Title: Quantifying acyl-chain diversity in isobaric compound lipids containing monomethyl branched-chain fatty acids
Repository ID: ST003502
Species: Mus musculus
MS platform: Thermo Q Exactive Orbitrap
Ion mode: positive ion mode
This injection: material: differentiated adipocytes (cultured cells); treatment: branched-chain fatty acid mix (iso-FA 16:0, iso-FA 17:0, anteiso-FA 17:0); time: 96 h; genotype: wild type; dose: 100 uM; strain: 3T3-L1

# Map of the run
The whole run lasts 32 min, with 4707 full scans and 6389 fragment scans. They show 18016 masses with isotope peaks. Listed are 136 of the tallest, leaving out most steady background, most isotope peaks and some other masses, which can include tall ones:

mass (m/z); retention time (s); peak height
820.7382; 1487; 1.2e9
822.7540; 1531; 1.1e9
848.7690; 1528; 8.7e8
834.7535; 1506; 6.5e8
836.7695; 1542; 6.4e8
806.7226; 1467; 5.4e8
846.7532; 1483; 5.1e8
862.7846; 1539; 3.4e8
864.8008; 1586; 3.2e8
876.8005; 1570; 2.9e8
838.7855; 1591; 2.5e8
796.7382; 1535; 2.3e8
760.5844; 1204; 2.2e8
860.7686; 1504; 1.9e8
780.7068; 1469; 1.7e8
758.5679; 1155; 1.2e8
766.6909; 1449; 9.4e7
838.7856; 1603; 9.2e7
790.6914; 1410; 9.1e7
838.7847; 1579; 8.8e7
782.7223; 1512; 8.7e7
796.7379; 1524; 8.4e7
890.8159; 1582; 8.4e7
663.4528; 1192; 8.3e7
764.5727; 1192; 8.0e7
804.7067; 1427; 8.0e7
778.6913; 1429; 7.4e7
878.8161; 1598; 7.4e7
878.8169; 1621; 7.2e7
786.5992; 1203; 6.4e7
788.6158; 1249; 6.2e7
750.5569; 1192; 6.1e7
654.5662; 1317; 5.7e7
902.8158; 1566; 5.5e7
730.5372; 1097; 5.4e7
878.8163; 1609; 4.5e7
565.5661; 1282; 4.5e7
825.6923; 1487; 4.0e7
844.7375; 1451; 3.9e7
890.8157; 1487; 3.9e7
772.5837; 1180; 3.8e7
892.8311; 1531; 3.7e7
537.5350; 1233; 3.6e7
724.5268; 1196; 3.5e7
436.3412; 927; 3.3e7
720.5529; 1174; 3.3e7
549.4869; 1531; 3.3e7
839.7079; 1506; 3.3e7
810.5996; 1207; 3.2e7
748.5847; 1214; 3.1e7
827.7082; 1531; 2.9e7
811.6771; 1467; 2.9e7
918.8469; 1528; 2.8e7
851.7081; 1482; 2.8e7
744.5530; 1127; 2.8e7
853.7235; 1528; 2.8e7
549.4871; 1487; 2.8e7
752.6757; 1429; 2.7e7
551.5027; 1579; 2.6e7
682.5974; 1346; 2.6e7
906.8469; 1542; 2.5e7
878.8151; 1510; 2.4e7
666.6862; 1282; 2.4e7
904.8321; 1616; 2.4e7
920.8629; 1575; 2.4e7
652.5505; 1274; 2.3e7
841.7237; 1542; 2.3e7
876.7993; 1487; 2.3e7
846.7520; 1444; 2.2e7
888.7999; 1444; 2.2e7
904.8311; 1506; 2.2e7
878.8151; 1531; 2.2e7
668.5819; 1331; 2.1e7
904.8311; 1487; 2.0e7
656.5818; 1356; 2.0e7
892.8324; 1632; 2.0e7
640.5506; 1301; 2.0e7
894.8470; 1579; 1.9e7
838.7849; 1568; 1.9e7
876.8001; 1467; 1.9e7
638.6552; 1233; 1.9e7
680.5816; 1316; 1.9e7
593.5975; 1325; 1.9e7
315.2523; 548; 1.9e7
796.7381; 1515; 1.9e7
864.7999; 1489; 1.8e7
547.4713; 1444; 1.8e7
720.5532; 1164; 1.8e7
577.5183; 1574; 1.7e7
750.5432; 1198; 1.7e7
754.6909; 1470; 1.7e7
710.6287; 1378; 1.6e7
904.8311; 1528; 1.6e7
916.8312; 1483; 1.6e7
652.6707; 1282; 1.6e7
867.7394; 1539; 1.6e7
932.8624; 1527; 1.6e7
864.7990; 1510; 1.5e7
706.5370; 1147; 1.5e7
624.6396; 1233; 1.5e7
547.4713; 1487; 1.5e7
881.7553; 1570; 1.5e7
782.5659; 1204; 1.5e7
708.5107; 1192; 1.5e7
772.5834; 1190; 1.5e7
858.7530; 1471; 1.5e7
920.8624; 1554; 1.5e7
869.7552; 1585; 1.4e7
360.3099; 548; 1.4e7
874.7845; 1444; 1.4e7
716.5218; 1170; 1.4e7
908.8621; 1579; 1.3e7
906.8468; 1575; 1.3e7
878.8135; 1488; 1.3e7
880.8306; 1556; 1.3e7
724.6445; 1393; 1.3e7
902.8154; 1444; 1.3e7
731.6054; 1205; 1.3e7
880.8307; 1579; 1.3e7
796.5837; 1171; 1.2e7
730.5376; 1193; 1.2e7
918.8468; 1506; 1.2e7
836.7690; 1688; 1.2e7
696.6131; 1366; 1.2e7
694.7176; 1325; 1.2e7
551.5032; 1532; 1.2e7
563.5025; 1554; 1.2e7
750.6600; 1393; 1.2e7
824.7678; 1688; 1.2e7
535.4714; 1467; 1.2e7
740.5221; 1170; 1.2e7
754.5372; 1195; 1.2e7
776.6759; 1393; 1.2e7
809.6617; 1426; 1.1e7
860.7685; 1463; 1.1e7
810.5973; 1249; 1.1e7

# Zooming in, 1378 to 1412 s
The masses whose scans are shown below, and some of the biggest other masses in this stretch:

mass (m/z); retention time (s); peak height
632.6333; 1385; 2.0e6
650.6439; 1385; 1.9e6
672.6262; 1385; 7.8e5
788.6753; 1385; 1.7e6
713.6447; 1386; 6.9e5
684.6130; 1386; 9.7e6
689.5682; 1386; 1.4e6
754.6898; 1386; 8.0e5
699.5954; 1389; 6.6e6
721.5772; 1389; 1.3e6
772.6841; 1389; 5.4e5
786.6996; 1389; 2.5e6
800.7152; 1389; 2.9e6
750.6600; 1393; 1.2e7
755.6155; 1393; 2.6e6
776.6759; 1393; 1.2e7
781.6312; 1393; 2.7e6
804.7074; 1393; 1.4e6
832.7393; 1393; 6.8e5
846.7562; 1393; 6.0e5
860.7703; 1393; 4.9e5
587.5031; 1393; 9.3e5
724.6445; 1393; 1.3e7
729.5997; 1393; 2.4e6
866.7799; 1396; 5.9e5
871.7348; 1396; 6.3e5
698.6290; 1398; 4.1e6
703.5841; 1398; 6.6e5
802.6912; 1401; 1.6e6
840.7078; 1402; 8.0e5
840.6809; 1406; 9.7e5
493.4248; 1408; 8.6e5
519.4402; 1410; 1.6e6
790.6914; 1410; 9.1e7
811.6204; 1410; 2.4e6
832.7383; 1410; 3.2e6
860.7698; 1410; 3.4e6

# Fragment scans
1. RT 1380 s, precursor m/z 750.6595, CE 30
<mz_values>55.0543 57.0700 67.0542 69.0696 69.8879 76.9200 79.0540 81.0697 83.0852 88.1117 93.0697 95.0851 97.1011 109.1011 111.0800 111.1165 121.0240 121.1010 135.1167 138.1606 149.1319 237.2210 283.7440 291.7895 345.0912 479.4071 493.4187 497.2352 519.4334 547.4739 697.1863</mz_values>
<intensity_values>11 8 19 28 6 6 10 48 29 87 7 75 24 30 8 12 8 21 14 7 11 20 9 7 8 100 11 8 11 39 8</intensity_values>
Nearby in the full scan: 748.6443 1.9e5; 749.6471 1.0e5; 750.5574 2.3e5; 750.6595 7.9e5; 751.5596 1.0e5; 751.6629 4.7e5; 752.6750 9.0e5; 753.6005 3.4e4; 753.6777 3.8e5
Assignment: Composition C46H88NO6+; not identified further. Class: Glycerolipids.
Assigned peaks: m/z 479.4071 C30H55O4+; m/z 237.2210 C16H29O+; m/z 149.1319 C11H17+; m/z 135.1167 C10H15+; m/z 121.1010 C9H13+; m/z 111.1165 C8H15+; m/z 111.0800 C7H11O+; m/z 109.1011 C8H13+; m/z 97.1011 C7H13+; m/z 95.0851 C7H11+; m/z 93.0697 C7H9+; m/z 83.0852 C6H11+; m/z 81.0697 C6H9+; m/z 79.0540 C6H7+; m/z 69.0696 C5H9+; m/z 67.0542 C5H7+; m/z 57.0700 C4H9+; m/z 55.0543 C4H7+

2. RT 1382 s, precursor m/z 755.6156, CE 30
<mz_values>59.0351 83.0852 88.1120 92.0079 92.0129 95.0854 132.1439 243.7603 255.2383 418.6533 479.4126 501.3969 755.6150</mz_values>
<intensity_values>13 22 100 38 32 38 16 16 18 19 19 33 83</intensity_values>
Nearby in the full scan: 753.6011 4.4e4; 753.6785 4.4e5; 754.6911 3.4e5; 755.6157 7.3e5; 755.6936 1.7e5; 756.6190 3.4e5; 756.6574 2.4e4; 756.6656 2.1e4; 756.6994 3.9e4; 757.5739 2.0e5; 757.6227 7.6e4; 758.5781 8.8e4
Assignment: Composition C46H84NaO6+; not identified further. Another ion of the same compound would help confirm this.

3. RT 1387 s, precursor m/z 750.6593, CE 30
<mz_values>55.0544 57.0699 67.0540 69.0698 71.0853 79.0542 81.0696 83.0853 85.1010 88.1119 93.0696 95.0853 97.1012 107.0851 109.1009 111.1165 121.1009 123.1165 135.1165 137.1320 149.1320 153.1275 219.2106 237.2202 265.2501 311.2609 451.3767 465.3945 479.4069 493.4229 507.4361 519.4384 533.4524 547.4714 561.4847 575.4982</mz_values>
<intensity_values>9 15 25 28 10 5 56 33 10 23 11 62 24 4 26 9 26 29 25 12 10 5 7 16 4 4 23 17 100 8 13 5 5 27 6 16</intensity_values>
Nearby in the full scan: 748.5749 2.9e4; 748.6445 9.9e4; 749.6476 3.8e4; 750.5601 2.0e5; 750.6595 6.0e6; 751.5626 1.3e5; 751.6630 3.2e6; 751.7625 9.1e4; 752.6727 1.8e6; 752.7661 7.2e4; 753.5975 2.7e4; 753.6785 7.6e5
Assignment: Composition C46H88NO6+; not identified further. Class: Glycerolipids.
Assigned peaks: m/z 561.4847 C36H65O4+ (C10H23NO2 lost); m/z 547.4714 C35H63O4+; m/z 519.4384 C33H59O4+; m/z 493.4229 C31H57O4+; m/z 479.4069 C30H55O4+; m/z 451.3767 C28H51O4+; m/z 237.2202 C16H29O+; m/z 219.2106 C16H27+; m/z 153.1275 C10H17O+; m/z 149.1320 C11H17+; m/z 137.1320 C10H17+; m/z 135.1165 C10H15+; m/z 123.1165 C9H15+; m/z 121.1009 C9H13+; m/z 111.1165 C8H15+; m/z 109.1009 C8H13+; m/z 107.0851 C8H11+; m/z 97.1012 C7H13+; m/z 95.0853 C7H11+; m/z 93.0696 C7H9+; m/z 85.1010 C6H13+; m/z 83.0853 C6H11+; m/z 81.0696 C6H9+; m/z 79.0542 C6H7+; m/z 71.0853 C5H11+; m/z 69.0698 C5H9+; m/z 67.0540 C5H7+; m/z 57.0699 C4H9+; m/z 55.0544 C4H7+

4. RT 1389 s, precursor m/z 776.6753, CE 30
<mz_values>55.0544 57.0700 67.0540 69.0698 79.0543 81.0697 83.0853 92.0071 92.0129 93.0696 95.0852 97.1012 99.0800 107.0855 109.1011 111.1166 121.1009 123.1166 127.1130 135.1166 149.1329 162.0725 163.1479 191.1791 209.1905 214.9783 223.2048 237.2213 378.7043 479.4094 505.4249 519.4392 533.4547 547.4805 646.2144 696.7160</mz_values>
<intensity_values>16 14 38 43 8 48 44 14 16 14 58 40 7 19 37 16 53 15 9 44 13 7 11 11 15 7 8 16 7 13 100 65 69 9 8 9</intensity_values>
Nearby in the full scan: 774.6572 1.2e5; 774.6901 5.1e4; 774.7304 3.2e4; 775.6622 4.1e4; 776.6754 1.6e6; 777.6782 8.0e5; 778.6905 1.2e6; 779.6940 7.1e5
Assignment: Lipid: TG 45:3 (C48H86O6, [M+NH4]+).
Assigned peaks: m/z 533.4547 C34H61O4+; m/z 519.4392 C33H59O4+; m/z 505.4249 C32H57O4+; m/z 479.4094 C30H55O4+; m/z 237.2213 C16H29O+; m/z 223.2048 C15H27O+; m/z 209.1905 C14H25O+; m/z 191.1791 C14H23+; m/z 163.1479 C12H19+; m/z 149.1329 C11H17+; m/z 135.1166 C10H15+; m/z 123.1166 C9H15+; m/z 121.1009 C9H13+; m/z 111.1166 C8H15+; m/z 109.1011 C8H13+; m/z 107.0855 C8H11+; m/z 99.0800 C6H11O+; m/z 97.1012 C7H13+; m/z 95.0852 C7H11+; m/z 93.0696 C7H9+; m/z 83.0853 C6H11+; m/z 81.0697 C6H9+; m/z 79.0543 C6H7+; m/z 69.0698 C5H9+; m/z 67.0540 C5H7+; m/z 57.0700 C4H9+; m/z 55.0544 C4H7+

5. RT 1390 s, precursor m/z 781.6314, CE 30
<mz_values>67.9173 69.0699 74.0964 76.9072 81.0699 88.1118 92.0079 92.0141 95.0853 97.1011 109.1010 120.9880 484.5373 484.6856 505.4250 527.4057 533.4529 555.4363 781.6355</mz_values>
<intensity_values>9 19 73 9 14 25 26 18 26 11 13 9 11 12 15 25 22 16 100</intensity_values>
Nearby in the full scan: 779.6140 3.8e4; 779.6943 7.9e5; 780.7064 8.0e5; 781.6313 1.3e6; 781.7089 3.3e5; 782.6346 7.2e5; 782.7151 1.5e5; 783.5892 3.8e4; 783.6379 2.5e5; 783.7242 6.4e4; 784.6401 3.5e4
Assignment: Appears at about the same time as scan 4, and together they fit one molecule, C48H86O6, as [M+NH4]+ there and [M+Na]+ here. From this scan alone: Fragments with one fitting formula: 109.1010 C8H13+, 97.1011 C7H13+, 95.0853 C7H11+, 88.1118 C5H14N+, 81.0699 C6H9+, 74.0964 C4H12N+, 69.0699 C5H9+. Formula: undetermined. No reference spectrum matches.

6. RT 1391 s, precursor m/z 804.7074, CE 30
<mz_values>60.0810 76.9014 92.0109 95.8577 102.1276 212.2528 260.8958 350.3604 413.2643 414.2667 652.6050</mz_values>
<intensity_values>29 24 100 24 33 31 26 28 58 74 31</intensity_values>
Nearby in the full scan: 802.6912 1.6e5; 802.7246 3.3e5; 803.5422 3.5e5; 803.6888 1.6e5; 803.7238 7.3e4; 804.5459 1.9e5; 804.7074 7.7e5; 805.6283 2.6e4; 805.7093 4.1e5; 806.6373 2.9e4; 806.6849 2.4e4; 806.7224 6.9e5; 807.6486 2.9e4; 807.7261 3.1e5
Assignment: Tentative composition C50H94NO6+. A better scan would help confirm this.

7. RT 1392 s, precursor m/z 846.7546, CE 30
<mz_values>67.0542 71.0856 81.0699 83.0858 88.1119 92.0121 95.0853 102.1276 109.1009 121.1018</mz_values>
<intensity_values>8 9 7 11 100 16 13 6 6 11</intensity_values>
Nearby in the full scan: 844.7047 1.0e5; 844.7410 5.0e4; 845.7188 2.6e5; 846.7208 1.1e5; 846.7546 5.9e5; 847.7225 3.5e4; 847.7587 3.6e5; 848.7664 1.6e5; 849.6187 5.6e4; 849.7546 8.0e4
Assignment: Tentative composition C53H100NO6+.
Assigned peaks: m/z 121.1018 C9H13+; m/z 109.1009 C8H13+; m/z 95.0853 C7H11+; m/z 83.0858 C6H11+; m/z 81.0699 C6H9+; m/z 71.0856 C5H11+; m/z 67.0542 C5H7+

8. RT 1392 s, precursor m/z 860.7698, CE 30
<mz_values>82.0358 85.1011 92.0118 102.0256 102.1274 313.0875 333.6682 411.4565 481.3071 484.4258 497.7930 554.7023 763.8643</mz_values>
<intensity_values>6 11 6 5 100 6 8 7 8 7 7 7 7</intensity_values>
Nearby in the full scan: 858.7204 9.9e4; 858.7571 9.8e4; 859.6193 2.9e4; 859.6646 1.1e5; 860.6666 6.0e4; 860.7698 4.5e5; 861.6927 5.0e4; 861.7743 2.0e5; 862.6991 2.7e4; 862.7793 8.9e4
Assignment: Tentative composition C54H102NO6+.
Assigned peaks: m/z 85.1011 C6H13+

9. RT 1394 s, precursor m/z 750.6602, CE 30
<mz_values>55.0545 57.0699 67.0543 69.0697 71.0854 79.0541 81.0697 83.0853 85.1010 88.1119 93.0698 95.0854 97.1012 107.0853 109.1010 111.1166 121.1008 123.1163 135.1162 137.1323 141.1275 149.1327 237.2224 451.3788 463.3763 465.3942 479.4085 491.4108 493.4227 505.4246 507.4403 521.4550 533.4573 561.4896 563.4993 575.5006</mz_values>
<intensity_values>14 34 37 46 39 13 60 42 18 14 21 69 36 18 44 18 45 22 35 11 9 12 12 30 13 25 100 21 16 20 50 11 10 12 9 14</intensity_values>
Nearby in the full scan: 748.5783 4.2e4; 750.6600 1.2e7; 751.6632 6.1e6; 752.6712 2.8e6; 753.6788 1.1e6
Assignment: Composition C46H88NO6+; not identified further. Class: Glycerolipids.
Assigned peaks: m/z 575.5006 C37H67O4+ (C9H21NO2 lost); m/z 521.4550 C33H61O4+; m/z 507.4403 C32H59O4+; m/z 505.4246 C32H57O4+; m/z 493.4227 C31H57O4+; m/z 479.4085 C30H55O4+; m/z 465.3942 C29H53O4+; m/z 463.3763 C29H51O4+; m/z 149.1327 C11H17+; m/z 141.1275 C9H17O+; m/z 137.1323 C10H17+; m/z 135.1162 C10H15+; m/z 123.1163 C9H15+; m/z 121.1008 C9H13+; m/z 111.1166 C8H15+; m/z 109.1010 C8H13+; m/z 107.0853 C8H11+; m/z 97.1012 C7H13+; m/z 95.0854 C7H11+; m/z 93.0698 C7H9+; m/z 85.1010 C6H13+; m/z 83.0853 C6H11+; m/z 81.0697 C6H9+; m/z 79.0541 C6H7+; m/z 71.0854 C5H11+; m/z 69.0697 C5H9+; m/z 67.0543 C5H7+; m/z 57.0699 C4H9+; m/z 55.0545 C4H7+

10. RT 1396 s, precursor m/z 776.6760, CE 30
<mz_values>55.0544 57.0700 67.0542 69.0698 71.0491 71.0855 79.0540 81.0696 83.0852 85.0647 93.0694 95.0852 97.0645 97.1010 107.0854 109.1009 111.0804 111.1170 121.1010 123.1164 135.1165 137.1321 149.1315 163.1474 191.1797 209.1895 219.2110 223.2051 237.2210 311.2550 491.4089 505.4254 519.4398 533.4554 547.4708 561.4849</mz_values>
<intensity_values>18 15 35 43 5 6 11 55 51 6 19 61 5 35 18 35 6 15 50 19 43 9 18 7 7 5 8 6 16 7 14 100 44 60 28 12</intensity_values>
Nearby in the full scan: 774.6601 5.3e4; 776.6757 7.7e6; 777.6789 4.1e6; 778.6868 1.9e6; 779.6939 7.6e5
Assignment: triacylglycerol; TG 45:3; C48H86O6; [M+NH4]+.
Assigned peaks: m/z 561.4849 C36H65O4+; m/z 547.4708 C35H63O4+; m/z 533.4554 C34H61O4+; m/z 519.4398 C33H59O4+; m/z 505.4254 C32H57O4+; m/z 491.4089 C31H55O4+; m/z 237.2210 C16H29O+; m/z 223.2051 C15H27O+; m/z 219.2110 C16H27+; m/z 209.1895 C14H25O+; m/z 191.1797 C14H23+; m/z 163.1474 C12H19+; m/z 149.1315 C11H17+; m/z 137.1321 C10H17+; m/z 135.1165 C10H15+; m/z 123.1164 C9H15+; m/z 121.1010 C9H13+; m/z 111.1170 C8H15+; m/z 111.0804 C7H11O+; m/z 109.1009 C8H13+; m/z 107.0854 C8H11+; m/z 97.1010 C7H13+; m/z 97.0645 C6H9O+; m/z 95.0852 C7H11+; m/z 93.0694 C7H9+; m/z 85.0647 C5H9O+; m/z 83.0852 C6H11+; m/z 81.0696 C6H9+; m/z 79.0540 C6H7+; m/z 71.0855 C5H11+; m/z 71.0491 C4H7O+; m/z 69.0698 C5H9+; m/z 67.0542 C5H7+; m/z 57.0700 C4H9+; m/z 55.0544 C4H7+

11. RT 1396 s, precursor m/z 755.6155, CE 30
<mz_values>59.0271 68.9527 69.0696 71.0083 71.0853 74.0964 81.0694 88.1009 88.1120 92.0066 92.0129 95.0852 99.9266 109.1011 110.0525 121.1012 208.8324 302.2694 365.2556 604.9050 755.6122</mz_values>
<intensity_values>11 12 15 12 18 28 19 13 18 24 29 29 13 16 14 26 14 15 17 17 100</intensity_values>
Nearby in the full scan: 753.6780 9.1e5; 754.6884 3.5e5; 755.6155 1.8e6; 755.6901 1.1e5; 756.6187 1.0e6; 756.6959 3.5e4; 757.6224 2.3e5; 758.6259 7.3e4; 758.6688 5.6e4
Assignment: Composition C46H84NaO6+; not identified further. Another ion of the same compound would help confirm this.

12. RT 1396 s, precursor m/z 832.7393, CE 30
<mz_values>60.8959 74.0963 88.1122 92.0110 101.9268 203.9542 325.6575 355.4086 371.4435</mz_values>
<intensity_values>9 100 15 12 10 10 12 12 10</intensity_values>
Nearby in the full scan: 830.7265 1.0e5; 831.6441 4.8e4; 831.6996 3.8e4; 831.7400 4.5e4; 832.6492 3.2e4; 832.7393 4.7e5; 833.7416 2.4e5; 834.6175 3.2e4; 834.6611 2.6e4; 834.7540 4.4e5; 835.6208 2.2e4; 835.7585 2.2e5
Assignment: Tentative composition C52H98NO6+. A better scan would help confirm this.

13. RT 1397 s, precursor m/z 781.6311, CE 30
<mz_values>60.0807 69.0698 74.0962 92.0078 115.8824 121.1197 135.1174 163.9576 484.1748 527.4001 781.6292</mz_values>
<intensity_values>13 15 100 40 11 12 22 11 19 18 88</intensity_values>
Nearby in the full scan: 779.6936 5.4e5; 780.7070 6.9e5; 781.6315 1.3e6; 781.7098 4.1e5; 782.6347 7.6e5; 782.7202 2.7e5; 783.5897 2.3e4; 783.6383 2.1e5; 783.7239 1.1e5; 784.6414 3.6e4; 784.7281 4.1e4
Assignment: Appears at about the same time as scan 4, and the two masses fit one molecule, C48H86O6, as [M+NH4]+ there and [M+Na]+ here. So this ion is probably C48H86NaO6+.

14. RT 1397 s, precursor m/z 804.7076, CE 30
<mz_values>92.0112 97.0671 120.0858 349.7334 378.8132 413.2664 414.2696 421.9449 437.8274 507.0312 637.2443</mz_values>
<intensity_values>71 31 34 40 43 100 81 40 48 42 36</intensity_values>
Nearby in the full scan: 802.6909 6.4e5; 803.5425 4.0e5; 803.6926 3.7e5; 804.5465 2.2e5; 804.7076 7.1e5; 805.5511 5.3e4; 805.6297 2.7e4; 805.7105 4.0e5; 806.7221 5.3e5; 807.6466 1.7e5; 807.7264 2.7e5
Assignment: Tentative composition C50H94NO6+. A better scan would help confirm this. Some main peaks are unassigned, so the spectrum may be mixed.

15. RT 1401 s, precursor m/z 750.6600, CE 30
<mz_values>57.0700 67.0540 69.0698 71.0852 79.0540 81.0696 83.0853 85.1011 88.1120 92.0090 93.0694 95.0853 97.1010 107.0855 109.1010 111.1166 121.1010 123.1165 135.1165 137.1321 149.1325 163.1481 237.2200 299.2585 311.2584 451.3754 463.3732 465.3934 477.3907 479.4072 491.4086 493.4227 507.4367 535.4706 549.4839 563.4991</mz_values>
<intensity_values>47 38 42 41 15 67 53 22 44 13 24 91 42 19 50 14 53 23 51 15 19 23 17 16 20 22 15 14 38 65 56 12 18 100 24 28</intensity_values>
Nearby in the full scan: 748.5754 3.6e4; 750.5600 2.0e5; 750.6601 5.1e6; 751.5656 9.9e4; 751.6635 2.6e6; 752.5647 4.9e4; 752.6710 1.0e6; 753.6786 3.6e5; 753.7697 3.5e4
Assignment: Composition C46H88NO6+; not identified further. Class: Glycerolipids.
Assigned peaks: m/z 535.4706 C34H63O4+; m/z 493.4227 C31H57O4+; m/z 491.4086 C31H55O4+; m/z 479.4072 C30H55O4+; m/z 465.3934 C29H53O4+; m/z 311.2584 C19H35O3+; m/z 237.2200 C16H29O+; m/z 163.1481 C12H19+; m/z 149.1325 C11H17+; m/z 137.1321 C10H17+; m/z 135.1165 C10H15+; m/z 123.1165 C9H15+; m/z 121.1010 C9H13+; m/z 111.1166 C8H15+; m/z 109.1010 C8H13+; m/z 107.0855 C8H11+; m/z 97.1010 C7H13+; m/z 95.0853 C7H11+; m/z 93.0694 C7H9+; m/z 85.1011 C6H13+; m/z 83.0853 C6H11+; m/z 81.0696 C6H9+; m/z 79.0540 C6H7+; m/z 71.0852 C5H11+; m/z 69.0698 C5H9+; m/z 67.0540 C5H7+; m/z 57.0700 C4H9+

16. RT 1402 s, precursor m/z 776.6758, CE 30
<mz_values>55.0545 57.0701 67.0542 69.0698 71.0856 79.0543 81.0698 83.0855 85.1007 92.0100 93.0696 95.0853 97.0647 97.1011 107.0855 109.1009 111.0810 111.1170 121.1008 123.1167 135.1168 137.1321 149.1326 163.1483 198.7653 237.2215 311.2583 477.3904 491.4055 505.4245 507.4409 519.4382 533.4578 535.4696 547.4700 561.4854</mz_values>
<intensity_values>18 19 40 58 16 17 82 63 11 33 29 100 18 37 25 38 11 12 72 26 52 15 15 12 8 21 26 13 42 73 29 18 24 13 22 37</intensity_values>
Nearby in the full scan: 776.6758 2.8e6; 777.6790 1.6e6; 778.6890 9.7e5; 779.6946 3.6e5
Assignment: [M+NH4]+ of TG 45:3, C48H86O6 (rule-based lipid annotation). Sum composition; the individual chains are not resolved.
Assigned peaks: m/z 561.4854 C36H65O4+; m/z 547.4700 C35H63O4+; m/z 535.4696 C34H63O4+; m/z 519.4382 C33H59O4+; m/z 507.4409 C32H59O4+; m/z 505.4245 C32H57O4+; m/z 311.2583 C19H35O3+; m/z 237.2215 C16H29O+; m/z 163.1483 C12H19+; m/z 149.1326 C11H17+; m/z 137.1321 C10H17+; m/z 135.1168 C10H15+; m/z 123.1167 C9H15+; m/z 121.1008 C9H13+; m/z 111.1170 C8H15+; m/z 111.0810 C7H11O+; m/z 109.1009 C8H13+; m/z 107.0855 C8H11+; m/z 97.1011 C7H13+; m/z 97.0647 C6H9O+; m/z 95.0853 C7H11+; m/z 93.0696 C7H9+; m/z 85.1007 C6H13+; m/z 83.0855 C6H11+; m/z 81.0698 C6H9+; m/z 79.0543 C6H7+; m/z 71.0856 C5H11+; m/z 69.0698 C5H9+; m/z 67.0542 C5H7+; m/z 57.0701 C4H9+; m/z 55.0545 C4H7+

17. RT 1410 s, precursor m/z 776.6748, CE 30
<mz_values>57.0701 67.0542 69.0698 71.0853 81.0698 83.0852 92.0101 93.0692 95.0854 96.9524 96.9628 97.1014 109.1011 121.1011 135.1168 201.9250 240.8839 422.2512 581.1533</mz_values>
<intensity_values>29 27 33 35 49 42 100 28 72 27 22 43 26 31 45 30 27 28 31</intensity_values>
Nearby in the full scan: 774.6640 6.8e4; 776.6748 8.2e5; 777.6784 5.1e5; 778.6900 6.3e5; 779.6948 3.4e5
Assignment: Tentative composition C48H90NO6+.
Assigned peaks: m/z 135.1168 C10H15+; m/z 121.1011 C9H13+; m/z 109.1011 C8H13+; m/z 97.1014 C7H13+; m/z 95.0854 C7H11+; m/z 93.0692 C7H9+; m/z 83.0852 C6H11+; m/z 81.0698 C6H9+; m/z 71.0853 C5H11+; m/z 69.0698 C5H9+; m/z 67.0542 C5H7+; m/z 57.0701 C4H9+

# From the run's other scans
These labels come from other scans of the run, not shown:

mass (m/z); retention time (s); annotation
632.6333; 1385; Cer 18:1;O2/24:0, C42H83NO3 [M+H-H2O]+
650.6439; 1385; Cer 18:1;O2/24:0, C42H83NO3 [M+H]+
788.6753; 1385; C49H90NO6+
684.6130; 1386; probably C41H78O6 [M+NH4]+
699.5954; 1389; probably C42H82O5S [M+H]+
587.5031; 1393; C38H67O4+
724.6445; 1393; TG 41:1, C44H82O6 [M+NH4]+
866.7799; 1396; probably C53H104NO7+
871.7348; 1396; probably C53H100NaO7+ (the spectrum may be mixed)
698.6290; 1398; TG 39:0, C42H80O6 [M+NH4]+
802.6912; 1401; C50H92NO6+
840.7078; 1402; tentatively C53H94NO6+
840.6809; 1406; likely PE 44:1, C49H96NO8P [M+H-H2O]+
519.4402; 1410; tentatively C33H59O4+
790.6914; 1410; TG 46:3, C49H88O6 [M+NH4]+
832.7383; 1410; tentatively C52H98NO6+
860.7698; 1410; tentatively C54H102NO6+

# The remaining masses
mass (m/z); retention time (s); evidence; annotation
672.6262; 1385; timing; probably [M+Na]+ of the molecule that gives 650.6439 (Cer 18:1;O2/24:0)
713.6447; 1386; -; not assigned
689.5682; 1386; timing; probably [M+Na]+ of the molecule that gives 684.6130 (C41H78O6)
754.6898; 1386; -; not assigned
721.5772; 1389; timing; probably [M+Na]+ of the molecule that gives 699.5954 (C42H82O5S)
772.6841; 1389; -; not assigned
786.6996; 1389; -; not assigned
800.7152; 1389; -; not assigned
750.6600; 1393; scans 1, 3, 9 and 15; C46H88NO6+
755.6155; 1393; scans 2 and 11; probably C46H84NaO6+
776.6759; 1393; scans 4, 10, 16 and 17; TG 45:3, C48H86O6 [M+NH4]+
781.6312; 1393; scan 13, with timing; probably [M+Na]+ of the molecule that gives 776.6759 (TG 45:3)
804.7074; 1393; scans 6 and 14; tentatively C50H94NO6+
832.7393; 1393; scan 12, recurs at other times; tentatively C52H98NO6+ (perhaps background, or a peak's tail)
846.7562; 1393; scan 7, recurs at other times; tentatively C53H100NO6+ (perhaps background, or a peak's tail)
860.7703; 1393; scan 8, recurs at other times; tentatively C54H102NO6+ (perhaps background, or a peak's tail)
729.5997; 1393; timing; probably [M+Na]+ of the molecule that gives 724.6445 (TG 41:1)
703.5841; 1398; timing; probably [M+Na]+ of the molecule that gives 698.6290 (TG 39:0)
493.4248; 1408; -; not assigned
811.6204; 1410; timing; probably [M+K]+ of the molecule that gives 790.6914 (TG 46:3)

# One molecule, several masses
- At 1385 s, 2 masses probably come from one molecule, Cer 18:1;O2/24:0 (C42H83NO3): 650.6439 [M+H]+ and 672.6262 [M+Na]+.
- At 1386 s, 2 masses probably come from one molecule, C41H78O6: 684.6130 [M+NH4]+ and 689.5682 [M+Na]+.
- At 1389 s, 2 masses probably come from one molecule, C42H82O5S: 699.5954 [M+H]+ and 721.5772 [M+Na]+.
- At 1393 s, 2 masses probably come from one molecule, TG 45:3 (C48H86O6): 776.6759 [M+NH4]+ and 781.6312 [M+Na]+.
- At 1393 s, 2 masses probably come from one molecule, TG 41:1 (C44H82O6): 724.6445 [M+NH4]+ and 729.5997 [M+Na]+.
- At 1398 s, 2 masses probably come from one molecule, TG 39:0 (C42H80O6): 698.6290 [M+NH4]+ and 703.5841 [M+Na]+.
- At 1410 s, 2 masses probably come from one molecule, TG 46:3 (C49H88O6): 790.6914 [M+NH4]+ and 811.6204 [M+K]+.